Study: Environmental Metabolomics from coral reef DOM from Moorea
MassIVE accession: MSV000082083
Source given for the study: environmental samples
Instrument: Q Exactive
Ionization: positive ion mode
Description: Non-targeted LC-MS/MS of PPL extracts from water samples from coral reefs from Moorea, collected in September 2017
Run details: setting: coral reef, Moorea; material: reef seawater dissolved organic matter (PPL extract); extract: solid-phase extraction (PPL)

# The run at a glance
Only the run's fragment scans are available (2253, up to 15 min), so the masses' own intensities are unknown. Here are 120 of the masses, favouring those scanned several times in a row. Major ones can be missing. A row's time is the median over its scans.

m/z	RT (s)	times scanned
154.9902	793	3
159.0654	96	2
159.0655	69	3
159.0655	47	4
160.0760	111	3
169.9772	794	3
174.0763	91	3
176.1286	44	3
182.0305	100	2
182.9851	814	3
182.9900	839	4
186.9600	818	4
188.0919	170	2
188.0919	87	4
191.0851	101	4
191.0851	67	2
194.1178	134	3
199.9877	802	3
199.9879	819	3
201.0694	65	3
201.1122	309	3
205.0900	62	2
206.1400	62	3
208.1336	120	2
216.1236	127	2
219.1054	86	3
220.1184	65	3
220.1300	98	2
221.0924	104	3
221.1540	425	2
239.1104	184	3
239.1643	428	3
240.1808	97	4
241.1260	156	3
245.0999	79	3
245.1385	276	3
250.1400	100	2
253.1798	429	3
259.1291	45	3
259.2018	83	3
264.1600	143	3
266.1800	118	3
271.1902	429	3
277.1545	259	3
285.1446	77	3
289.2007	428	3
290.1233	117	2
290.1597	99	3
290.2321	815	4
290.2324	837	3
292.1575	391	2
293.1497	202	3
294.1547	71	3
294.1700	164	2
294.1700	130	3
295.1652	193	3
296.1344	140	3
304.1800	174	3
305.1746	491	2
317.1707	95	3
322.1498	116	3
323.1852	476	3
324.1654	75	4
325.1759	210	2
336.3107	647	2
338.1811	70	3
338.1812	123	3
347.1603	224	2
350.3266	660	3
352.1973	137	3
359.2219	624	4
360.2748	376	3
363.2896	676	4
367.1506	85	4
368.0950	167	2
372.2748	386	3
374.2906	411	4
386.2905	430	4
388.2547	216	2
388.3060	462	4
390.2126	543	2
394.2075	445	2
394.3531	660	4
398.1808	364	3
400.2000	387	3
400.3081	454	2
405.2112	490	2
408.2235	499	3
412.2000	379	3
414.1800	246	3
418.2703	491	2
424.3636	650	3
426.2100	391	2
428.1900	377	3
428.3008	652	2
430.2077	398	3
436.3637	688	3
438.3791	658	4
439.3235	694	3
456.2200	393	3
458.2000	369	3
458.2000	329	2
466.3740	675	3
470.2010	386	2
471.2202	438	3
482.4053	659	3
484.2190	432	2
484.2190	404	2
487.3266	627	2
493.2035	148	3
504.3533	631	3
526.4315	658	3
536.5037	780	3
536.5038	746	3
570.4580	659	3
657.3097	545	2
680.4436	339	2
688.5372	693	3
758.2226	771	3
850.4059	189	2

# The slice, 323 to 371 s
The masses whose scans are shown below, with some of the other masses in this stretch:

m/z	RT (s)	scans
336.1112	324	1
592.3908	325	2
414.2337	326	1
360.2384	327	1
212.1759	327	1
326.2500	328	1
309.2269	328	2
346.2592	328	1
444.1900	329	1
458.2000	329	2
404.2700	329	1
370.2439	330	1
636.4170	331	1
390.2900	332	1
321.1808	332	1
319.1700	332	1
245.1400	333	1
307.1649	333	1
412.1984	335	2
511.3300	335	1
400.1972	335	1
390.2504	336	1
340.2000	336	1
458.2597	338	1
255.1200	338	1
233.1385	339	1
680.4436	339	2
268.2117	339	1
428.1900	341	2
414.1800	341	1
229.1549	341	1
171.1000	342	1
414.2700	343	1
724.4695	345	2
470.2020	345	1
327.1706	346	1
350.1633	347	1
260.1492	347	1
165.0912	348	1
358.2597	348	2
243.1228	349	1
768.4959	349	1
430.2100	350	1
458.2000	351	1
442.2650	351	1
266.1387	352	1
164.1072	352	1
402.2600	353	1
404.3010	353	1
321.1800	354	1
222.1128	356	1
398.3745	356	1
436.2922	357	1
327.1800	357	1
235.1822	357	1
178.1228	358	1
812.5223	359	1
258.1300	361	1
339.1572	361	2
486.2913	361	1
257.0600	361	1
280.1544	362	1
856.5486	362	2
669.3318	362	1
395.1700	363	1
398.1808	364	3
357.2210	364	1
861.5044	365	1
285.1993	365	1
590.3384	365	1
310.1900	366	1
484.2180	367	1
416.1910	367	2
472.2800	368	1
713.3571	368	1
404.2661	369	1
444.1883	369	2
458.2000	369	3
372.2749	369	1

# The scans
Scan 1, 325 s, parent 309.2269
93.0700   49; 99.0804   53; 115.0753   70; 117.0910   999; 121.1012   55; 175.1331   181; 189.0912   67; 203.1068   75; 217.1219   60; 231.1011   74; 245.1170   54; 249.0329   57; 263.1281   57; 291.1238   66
Ion formula probably C15H33O6+.
Candidates for C15H32O6 [M+H]+, with the chance of each: PPG (5), CC(O)COC(C)COC(C)COC(C)COC(C)CO 31%; CC(O)COC(C)COCC(C)OCC(C)OCC(C)O 6%; 2-[2-(2-hydroxypropoxy)propoxy]-7-methyloctane-1,5,7-triol, CC(O)COC(C)COC(CO)CCC(O)CC(C)(C)O 4%; something else 59%
Fragment ions: 175.1331 C9H19O3+; 121.1012 C9H13+; 117.0910 C6H13O2+; 115.0753 C6H11O2+; 99.0804 C6H11O+; 93.0700 C7H9+

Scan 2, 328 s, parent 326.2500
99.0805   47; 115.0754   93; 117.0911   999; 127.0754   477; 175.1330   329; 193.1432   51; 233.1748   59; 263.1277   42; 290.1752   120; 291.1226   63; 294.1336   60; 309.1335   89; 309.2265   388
Small ions: 117.0911 C6H13O2+, 115.0754 C6H11O2+. Formula: undetermined. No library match.

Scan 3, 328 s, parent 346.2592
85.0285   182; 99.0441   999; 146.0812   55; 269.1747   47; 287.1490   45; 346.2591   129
The ion is C18H36NO5+.
Fragment ions: 346.2591 C18H36NO5+ precursor; 269.1747 C15H25O4+; 146.0812 C6H12NO3+; 99.0441 C5H7O2+; 85.0285 C4H5O2+

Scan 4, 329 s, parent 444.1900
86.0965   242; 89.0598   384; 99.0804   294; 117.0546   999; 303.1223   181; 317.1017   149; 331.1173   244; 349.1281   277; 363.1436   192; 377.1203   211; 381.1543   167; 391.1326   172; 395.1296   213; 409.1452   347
Small ions: 117.0546 C5H9O3+, 99.0804 C6H11O+, 89.0598 C4H9O2+, 86.0965 C5H12N+. Formula: undetermined. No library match.

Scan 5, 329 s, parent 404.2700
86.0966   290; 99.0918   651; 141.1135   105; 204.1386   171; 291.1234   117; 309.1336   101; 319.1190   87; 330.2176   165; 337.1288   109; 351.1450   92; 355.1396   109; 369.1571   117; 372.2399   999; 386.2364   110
Small ions: 141.1135 C6H13N4+, 99.0918 C5H11N2+, 86.0966 C5H12N+. Formula: undetermined. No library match.

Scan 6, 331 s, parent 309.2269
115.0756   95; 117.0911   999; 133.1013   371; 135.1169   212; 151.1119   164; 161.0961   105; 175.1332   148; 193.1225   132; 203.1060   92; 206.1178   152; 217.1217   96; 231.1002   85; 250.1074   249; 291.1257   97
Likely formula C15H32O6 ([M+H]+, ion C15H33O6+). A better scan would help confirm this.
Fragment ions: 193.1225 C12H17O2+; 175.1332 C9H19O3+; 161.0961 C11H13O+; 151.1119 C10H15O+; 135.1169 C10H15+; 133.1013 C10H13+; 117.0911 C6H13O2+; 115.0756 C6H11O2+

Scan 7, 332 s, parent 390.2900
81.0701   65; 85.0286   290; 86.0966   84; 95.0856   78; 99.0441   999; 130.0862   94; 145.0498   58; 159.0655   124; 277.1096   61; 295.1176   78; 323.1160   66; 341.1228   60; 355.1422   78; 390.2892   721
Small ions: 159.0655 C7H11O4+, 145.0498 C6H9O4+, 130.0862 C6H12NO2+, 99.0441 C5H7O2+, 95.0856 C7H11+, 86.0966 C5H12N+, 85.0286 C4H5O2+, 81.0701 C6H9+. Formula: undetermined. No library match.

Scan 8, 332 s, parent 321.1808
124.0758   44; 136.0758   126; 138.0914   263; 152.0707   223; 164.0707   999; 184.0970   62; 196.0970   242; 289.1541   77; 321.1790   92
Ion formula probably C17H25N2O4+.
Fragment ions: 321.1790 C17H25N2O4+ precursor; 289.1541 C16H21N2O3+ (CH4O lost); 196.0970 C10H14NO3+; 184.0970 C9H14NO3+; 164.0707 C9H10NO2+; 152.0707 C8H10NO2+; 138.0914 C8H12NO+; 136.0758 C8H10NO+; 124.0758 C7H10NO+

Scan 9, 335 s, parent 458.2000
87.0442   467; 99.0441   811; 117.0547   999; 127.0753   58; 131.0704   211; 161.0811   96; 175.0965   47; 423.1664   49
Likely formula C21H28O10 ([M+NH4]+, ion C21H32NO10+).
Fragment ions: 423.1664 C21H27O9+ (H2O + NH3 lost); 175.0965 C8H15O4+; 161.0811 C7H13O4+; 131.0704 C6H11O3+; 127.0753 C7H11O2+; 117.0547 C5H9O3+; 99.0441 C5H7O2+; 87.0442 C4H7O2+

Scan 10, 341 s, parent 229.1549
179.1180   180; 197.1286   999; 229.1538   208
Likely formula C11H20N2O3 ([M+H]+, ion C11H21N2O3+). Likely class: Fatty Acyls.
Candidates for C11H20N2O3 [M+H]+, with the chance of each: Desthiobiotin methyl ester, COC(=O)CCCCCC1NC(=O)NC1C 46%; something else 54%
Fragment ions: 229.1538 C11H21N2O3+ precursor; 197.1286 C10H17N2O2+ (CH4O lost); 179.1180 C10H15N2O+

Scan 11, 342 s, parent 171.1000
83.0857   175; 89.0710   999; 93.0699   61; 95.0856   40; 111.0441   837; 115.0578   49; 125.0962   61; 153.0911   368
Small ions: 125.0962 C8H13O+, 111.0441 C6H7O2+, 93.0699 C7H9+, 83.0857 C6H11+. Formula: undetermined. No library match.

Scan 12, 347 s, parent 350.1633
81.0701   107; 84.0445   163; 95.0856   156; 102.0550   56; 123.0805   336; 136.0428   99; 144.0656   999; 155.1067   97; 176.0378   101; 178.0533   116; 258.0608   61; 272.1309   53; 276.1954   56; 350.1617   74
Likely formula C15H27NO6S ([M+H]+, ion C15H28NO6S+). Likely class: Carboxylic acids and derivatives.
Fragment ions: 350.1617 C15H28NO6S+ precursor; 272.1309 C13H22NO3S+ (C2H6O3 lost); 178.0533 C6H12NO3S+; 176.0378 C6H10NO3S+; 155.1067 C9H15O2+; 144.0656 C6H10NO3+; 136.0428 C4H10NO2S+; 123.0805 C8H11O+; 102.0550 C4H8NO2+; 95.0856 C7H11+; 84.0445 C4H6NO+; 81.0701 C6H9+

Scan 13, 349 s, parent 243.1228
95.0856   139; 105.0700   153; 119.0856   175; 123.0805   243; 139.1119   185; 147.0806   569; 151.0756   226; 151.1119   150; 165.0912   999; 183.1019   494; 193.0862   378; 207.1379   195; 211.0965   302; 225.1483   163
Likely formula C12H18O5 ([M+H]+, ion C12H19O5+).
Fragment ions: 211.0965 C11H15O4+ (CH4O lost); 193.0862 C11H13O3+; 183.1019 C10H15O3+ (C2H4O2 lost); 165.0912 C10H13O2+ (C2H6O3 lost); 151.1119 C10H15O+ (C2H4O4 lost); 151.0756 C9H11O2+ (C3H8O3 lost); 147.0806 C10H11O+; 139.1119 C9H15O+; 123.0805 C8H11O+; 119.0856 C9H11+; 105.0700 C8H9+; 95.0856 C7H11+

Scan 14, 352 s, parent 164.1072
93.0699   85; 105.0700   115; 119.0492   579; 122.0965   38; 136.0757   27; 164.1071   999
The ion is C10H14NO+. Likely class: Benzene and substituted derivatives.
Fragment ions: 164.1071 C10H14NO+ precursor; 136.0757 C8H10NO+ (C2H4 lost); 122.0965 C8H12N+ (C2H2O lost); 119.0492 C8H7O+ (C2H7N lost); 105.0700 C8H9+ (C2H5NO lost); 93.0699 C7H9+ (C3H5NO lost)

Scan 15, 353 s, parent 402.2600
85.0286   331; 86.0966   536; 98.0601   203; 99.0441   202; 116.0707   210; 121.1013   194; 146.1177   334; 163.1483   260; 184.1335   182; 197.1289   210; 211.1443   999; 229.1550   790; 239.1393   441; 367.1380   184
Likely formula C19H35N3O6 ([M+H]+, ion C19H36N3O6+). Likely class: Polypeptides.
Fragment ions: 239.1393 C12H19N2O3+; 229.1550 C11H21N2O3+; 211.1443 C11H19N2O2+; 197.1289 C10H17N2O2+; 184.1335 C10H18NO2+; 163.1483 C12H19+; 146.1177 C7H16NO2+; 121.1013 C9H13+; 116.0707 C5H10NO2+; 99.0441 C5H7O2+; 98.0601 C5H8NO+; 86.0966 C5H12N+; 85.0286 C4H5O2+

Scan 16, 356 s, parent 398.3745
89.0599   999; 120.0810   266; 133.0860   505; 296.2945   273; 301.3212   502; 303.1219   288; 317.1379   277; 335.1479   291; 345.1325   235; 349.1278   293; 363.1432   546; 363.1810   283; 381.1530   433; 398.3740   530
Small ions: 133.0860 C6H13O3+, 120.0810 C8H10N+, 89.0599 C4H9O2+. Formula: undetermined. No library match.

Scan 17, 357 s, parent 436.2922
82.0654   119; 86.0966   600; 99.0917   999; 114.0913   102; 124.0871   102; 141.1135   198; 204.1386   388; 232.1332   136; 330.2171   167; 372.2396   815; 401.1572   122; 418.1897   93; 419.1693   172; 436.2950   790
Small ions: 141.1135 C6H13N4+, 124.0871 C6H10N3+, 114.0913 C6H12NO+, 99.0917 C5H11N2+, 86.0966 C5H12N+, 82.0654 C5H8N+. Ranked ion formulas (unconfirmed): C22H38N5O4+ 0.22. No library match.

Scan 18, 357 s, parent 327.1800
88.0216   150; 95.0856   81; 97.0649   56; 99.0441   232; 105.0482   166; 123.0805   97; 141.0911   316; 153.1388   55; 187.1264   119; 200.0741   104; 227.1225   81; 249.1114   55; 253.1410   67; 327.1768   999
Small ions: 153.1388 C9H17N2+, 141.0911 C8H13O2+, 123.0805 C8H11O+, 99.0441 C5H7O2+, 97.0649 C6H9O+, 95.0856 C7H11+. Formula: undetermined. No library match.

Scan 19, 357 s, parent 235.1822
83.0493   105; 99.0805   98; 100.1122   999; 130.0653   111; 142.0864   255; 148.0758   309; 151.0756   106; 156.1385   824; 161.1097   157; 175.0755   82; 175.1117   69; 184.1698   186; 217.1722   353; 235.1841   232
Ion formula probably C12H28O2P+. A better scan would help confirm this. Some main peaks are unassigned, so the spectrum may be mixed.

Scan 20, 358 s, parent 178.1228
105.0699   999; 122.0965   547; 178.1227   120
Likely formula C11H15NO ([M+H]+, ion C11H16NO+).
Candidates for C11H15NO [M+H]+, with the chance of each: N-Phenethylpropionamide, CCC(=O)NCCc1ccccc1 31%; something else 69%
Fragment ions: 178.1227 C11H16NO+ precursor; 122.0965 C8H12N+ (C3H4O lost); 105.0699 C8H9+ (C3H7NO lost)

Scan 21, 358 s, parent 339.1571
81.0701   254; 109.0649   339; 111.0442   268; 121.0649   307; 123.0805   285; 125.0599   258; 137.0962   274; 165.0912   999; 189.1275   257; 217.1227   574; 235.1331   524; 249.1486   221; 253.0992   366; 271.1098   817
Ion formula probably C19H24NaO4+. Another ion of the same compound would help confirm this.
Fragment ions: 249.1486 C15H21O3+ (C4H3NaO lost); 235.1331 C14H19O3+; 217.1227 C14H17O2+; 189.1275 C13H17O+; 165.0912 C10H13O2+; 137.0962 C9H13O+; 125.0599 C7H9O2+; 123.0805 C8H11O+; 121.0649 C8H9O+; 111.0442 C6H7O2+; 109.0649 C7H9O+; 81.0701 C6H9+

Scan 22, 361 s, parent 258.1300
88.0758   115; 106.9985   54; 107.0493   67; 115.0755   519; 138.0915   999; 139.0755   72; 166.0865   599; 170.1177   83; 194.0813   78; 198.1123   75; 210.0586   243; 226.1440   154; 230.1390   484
Small ions: 115.0755 C6H11O2+, 88.0758 C4H10NO+. Formula: undetermined. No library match.

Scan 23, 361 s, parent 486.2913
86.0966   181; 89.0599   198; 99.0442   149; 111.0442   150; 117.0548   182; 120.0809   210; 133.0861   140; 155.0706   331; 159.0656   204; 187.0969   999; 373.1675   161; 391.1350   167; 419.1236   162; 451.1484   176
Ion formula probably C21H44NO11+. A better scan would help confirm this.
Fragment ions: 187.0969 C9H15O4+; 159.0656 C7H11O4+; 155.0706 C8H11O3+; 133.0861 C6H13O3+; 117.0548 C5H9O3+; 111.0442 C6H7O2+; 99.0442 C5H7O2+; 89.0599 C4H9O2+

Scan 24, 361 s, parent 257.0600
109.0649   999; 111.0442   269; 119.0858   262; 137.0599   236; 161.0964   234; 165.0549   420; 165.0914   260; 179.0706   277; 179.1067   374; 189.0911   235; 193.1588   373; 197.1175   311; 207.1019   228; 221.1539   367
Small ions: 165.0914 C10H13O2+, 119.0858 C9H11+, 111.0442 C6H7O2+, 109.0649 C7H9O+. Formula: undetermined. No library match.

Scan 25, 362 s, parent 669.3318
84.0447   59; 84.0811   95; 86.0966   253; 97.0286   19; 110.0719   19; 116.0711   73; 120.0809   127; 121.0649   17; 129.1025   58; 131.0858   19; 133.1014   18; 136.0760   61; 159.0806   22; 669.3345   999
Small ions: 136.0760 C8H10NO+, 133.1014 C10H13+, 131.0858 C10H11+, 129.1025 C6H13N2O+, 121.0649 C8H9O+, 120.0809 C8H10N+, 116.0711 C5H10NO2+, 97.0286 C5H5O2+, 86.0966 C5H12N+, 84.0811 C5H10N+, 84.0447 C4H6NO+. Formula: undetermined. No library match.

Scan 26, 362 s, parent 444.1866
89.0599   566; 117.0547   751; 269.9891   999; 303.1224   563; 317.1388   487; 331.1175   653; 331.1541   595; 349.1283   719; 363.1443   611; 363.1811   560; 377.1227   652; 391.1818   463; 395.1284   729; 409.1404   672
Ion formula probably C20H30NO10+.
Fragment ions: 377.1227 C19H21O8+; 363.1443 C19H23O7+; 349.1283 C18H21O7+; 331.1541 C19H23O5+; 331.1175 C18H19O6+; 317.1388 C18H21O5+; 303.1224 C17H19O5+; 117.0547 C5H9O3+; 89.0599 C4H9O2+

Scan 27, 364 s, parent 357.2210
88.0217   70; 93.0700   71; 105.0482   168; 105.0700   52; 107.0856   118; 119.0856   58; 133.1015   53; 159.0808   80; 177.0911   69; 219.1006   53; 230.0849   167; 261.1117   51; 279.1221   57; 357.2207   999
Likely formula C18H32N2O3S ([M+H]+, ion C18H33N2O3S+). A better scan would help confirm this.
Fragment ions: 357.2207 C18H33N2O3S+ precursor; 230.0849 C10H16NO3S+; 177.0911 C11H13O2+; 159.0808 C11H11O+; 133.1015 C10H13+; 119.0856 C9H11+; 107.0856 C8H11+; 105.0700 C8H9+; 105.0482 C3H9N2S+; 93.0700 C7H9+; 88.0217 C3H6NS+

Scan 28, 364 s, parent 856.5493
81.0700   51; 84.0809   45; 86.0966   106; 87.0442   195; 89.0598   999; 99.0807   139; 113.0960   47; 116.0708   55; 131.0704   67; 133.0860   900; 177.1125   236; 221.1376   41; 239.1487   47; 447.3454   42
Ion formula probably C38H82NO19+. Likely class: Organooxygen compounds.
Candidates for C38H78O19 [M+NH4]+, with the chance of each: CCC(CO)(COCCOCCOCCOCCOCCOCCOCCOCCO)COCCOCCOCCOCCOCCOCCOCCOCCO (in silico) 8%; OCCOCCOCCOCCOCCOCCOCCOCCOCCCCOCCOCCOCCOCCOCCOCCOCCOCCOCCO 4%; something else 88%
Fragment ions: 447.3454 C28H47O4+; 239.1487 C10H23O6+; 221.1376 C10H21O5+; 177.1125 C8H17O4+; 133.0860 C6H13O3+; 131.0704 C6H11O3+; 113.0960 C7H13O+; 99.0807 C6H11O+; 89.0598 C4H9O2+; 87.0442 C4H7O2+; 81.0700 C6H9+

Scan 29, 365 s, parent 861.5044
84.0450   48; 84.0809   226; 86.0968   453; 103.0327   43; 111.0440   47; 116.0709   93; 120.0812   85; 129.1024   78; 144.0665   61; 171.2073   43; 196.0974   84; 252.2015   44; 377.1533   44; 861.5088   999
Small ions: 129.1024 C6H13N2O+, 120.0812 C8H10N+, 116.0709 C5H10NO2+, 111.0440 C6H7O2+, 86.0968 C5H12N+, 84.0809 C5H10N+, 84.0450 C4H6NO+. Formula: undetermined. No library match.

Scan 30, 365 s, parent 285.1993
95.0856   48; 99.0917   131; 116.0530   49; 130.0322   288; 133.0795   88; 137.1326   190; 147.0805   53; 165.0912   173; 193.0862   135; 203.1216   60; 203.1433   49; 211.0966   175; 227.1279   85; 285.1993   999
Small ions: 137.1326 C10H17+, 99.0917 C5H11N2+, 95.0856 C7H11+. Formula: undetermined. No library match.

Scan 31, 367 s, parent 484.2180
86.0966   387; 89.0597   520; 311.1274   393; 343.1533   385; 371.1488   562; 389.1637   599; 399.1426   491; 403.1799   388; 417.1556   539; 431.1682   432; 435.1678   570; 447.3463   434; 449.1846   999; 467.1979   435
The ion is C23H34NO10+.
Fragment ions: 417.1556 C22H25O8+; 399.1426 C22H23O7+; 371.1488 C21H23O6+; 343.1533 C20H23O5+; 89.0597 C4H9O2+

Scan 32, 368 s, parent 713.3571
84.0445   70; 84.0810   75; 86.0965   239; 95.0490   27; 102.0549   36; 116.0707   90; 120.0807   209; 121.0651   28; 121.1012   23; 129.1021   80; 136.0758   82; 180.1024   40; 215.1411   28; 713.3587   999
Small ions: 136.0758 C8H10NO+, 129.1021 C6H13N2O+, 121.1012 C9H13+, 121.0651 C8H9O+, 120.0807 C8H10N+, 116.0707 C5H10NO2+, 102.0549 C4H8NO2+, 95.0490 C6H7O+, 86.0965 C5H12N+, 84.0810 C5H10N+, 84.0445 C4H6NO+. Formula: undetermined. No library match.

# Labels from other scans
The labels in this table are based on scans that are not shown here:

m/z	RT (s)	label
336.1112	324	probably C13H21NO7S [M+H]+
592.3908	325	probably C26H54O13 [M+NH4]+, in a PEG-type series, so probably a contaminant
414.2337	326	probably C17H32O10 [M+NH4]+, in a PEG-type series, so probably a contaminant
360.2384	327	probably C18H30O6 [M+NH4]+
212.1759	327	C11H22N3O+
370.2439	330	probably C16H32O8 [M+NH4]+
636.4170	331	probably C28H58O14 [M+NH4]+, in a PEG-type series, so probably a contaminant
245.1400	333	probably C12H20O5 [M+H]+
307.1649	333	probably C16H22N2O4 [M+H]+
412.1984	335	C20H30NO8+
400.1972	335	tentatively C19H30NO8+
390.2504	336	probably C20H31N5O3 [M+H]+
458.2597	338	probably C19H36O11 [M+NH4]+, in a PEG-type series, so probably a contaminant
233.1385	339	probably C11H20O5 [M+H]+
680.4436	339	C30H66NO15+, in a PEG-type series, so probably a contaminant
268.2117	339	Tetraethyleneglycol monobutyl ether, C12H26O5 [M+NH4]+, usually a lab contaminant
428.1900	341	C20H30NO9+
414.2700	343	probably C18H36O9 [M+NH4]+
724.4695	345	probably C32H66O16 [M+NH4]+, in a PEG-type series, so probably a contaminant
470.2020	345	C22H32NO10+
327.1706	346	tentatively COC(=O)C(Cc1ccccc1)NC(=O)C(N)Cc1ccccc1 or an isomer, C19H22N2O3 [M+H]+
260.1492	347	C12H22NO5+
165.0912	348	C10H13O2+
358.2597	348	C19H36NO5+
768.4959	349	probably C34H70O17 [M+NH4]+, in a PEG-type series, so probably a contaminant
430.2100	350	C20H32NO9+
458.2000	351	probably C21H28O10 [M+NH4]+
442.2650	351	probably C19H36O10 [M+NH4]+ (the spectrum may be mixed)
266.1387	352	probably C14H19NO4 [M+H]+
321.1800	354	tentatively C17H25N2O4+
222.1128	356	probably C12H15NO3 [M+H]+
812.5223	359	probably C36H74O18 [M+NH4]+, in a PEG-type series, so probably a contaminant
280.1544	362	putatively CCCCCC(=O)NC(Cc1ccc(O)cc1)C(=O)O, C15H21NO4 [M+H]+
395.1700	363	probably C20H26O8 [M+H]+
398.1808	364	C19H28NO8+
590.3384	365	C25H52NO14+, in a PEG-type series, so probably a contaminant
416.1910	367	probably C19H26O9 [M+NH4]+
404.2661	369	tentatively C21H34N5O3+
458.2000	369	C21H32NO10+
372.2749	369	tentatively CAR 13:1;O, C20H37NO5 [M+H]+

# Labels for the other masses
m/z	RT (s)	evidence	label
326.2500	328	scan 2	unassigned
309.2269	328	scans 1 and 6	probably C15H32O6 [M+H]+
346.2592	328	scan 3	C18H36NO5+
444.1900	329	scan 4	unassigned
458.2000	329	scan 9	probably C21H28O10 [M+NH4]+
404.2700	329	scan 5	unassigned
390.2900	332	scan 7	unassigned
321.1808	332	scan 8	tentatively C17H25N2O4+
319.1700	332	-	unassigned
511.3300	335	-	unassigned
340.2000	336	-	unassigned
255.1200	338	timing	probably [M+Na]+ of the molecule that gives 233.1385 (C11H20O5)
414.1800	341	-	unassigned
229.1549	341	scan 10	probably C11H20N2O3 [M+H]+
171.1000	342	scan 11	unassigned
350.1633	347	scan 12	probably C15H27NO6S [M+H]+
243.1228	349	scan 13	probably C12H18O5 [M+H]+
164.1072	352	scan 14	C10H14NO+
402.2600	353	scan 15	probably C19H35N3O6 [M+H]+
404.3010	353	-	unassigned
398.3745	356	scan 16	unassigned
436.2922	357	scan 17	unassigned
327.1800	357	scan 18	unassigned
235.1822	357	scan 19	tentatively C12H28O2P+ (the spectrum may be mixed)
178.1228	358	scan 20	probably C11H15NO [M+H]+
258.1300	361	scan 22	unassigned
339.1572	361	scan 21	tentatively C19H24NaO4+
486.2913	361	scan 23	tentatively C21H44NO11+
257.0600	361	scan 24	unassigned
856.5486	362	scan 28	tentatively C38H82NO19+, in a PEG-type series, so probably a contaminant
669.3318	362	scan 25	unassigned
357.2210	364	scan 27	probably C18H32N2O3S [M+H]+
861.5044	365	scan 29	unassigned
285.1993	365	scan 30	unassigned
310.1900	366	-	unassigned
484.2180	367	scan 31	C23H34NO10+
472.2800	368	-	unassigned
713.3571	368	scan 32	unassigned
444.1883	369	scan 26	tentatively C20H30NO10+

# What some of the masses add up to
- At 339 s, 2 masses probably come from one molecule, C11H20O5: 233.1385 [M+H]+ and 255.1200 [M+Na]+.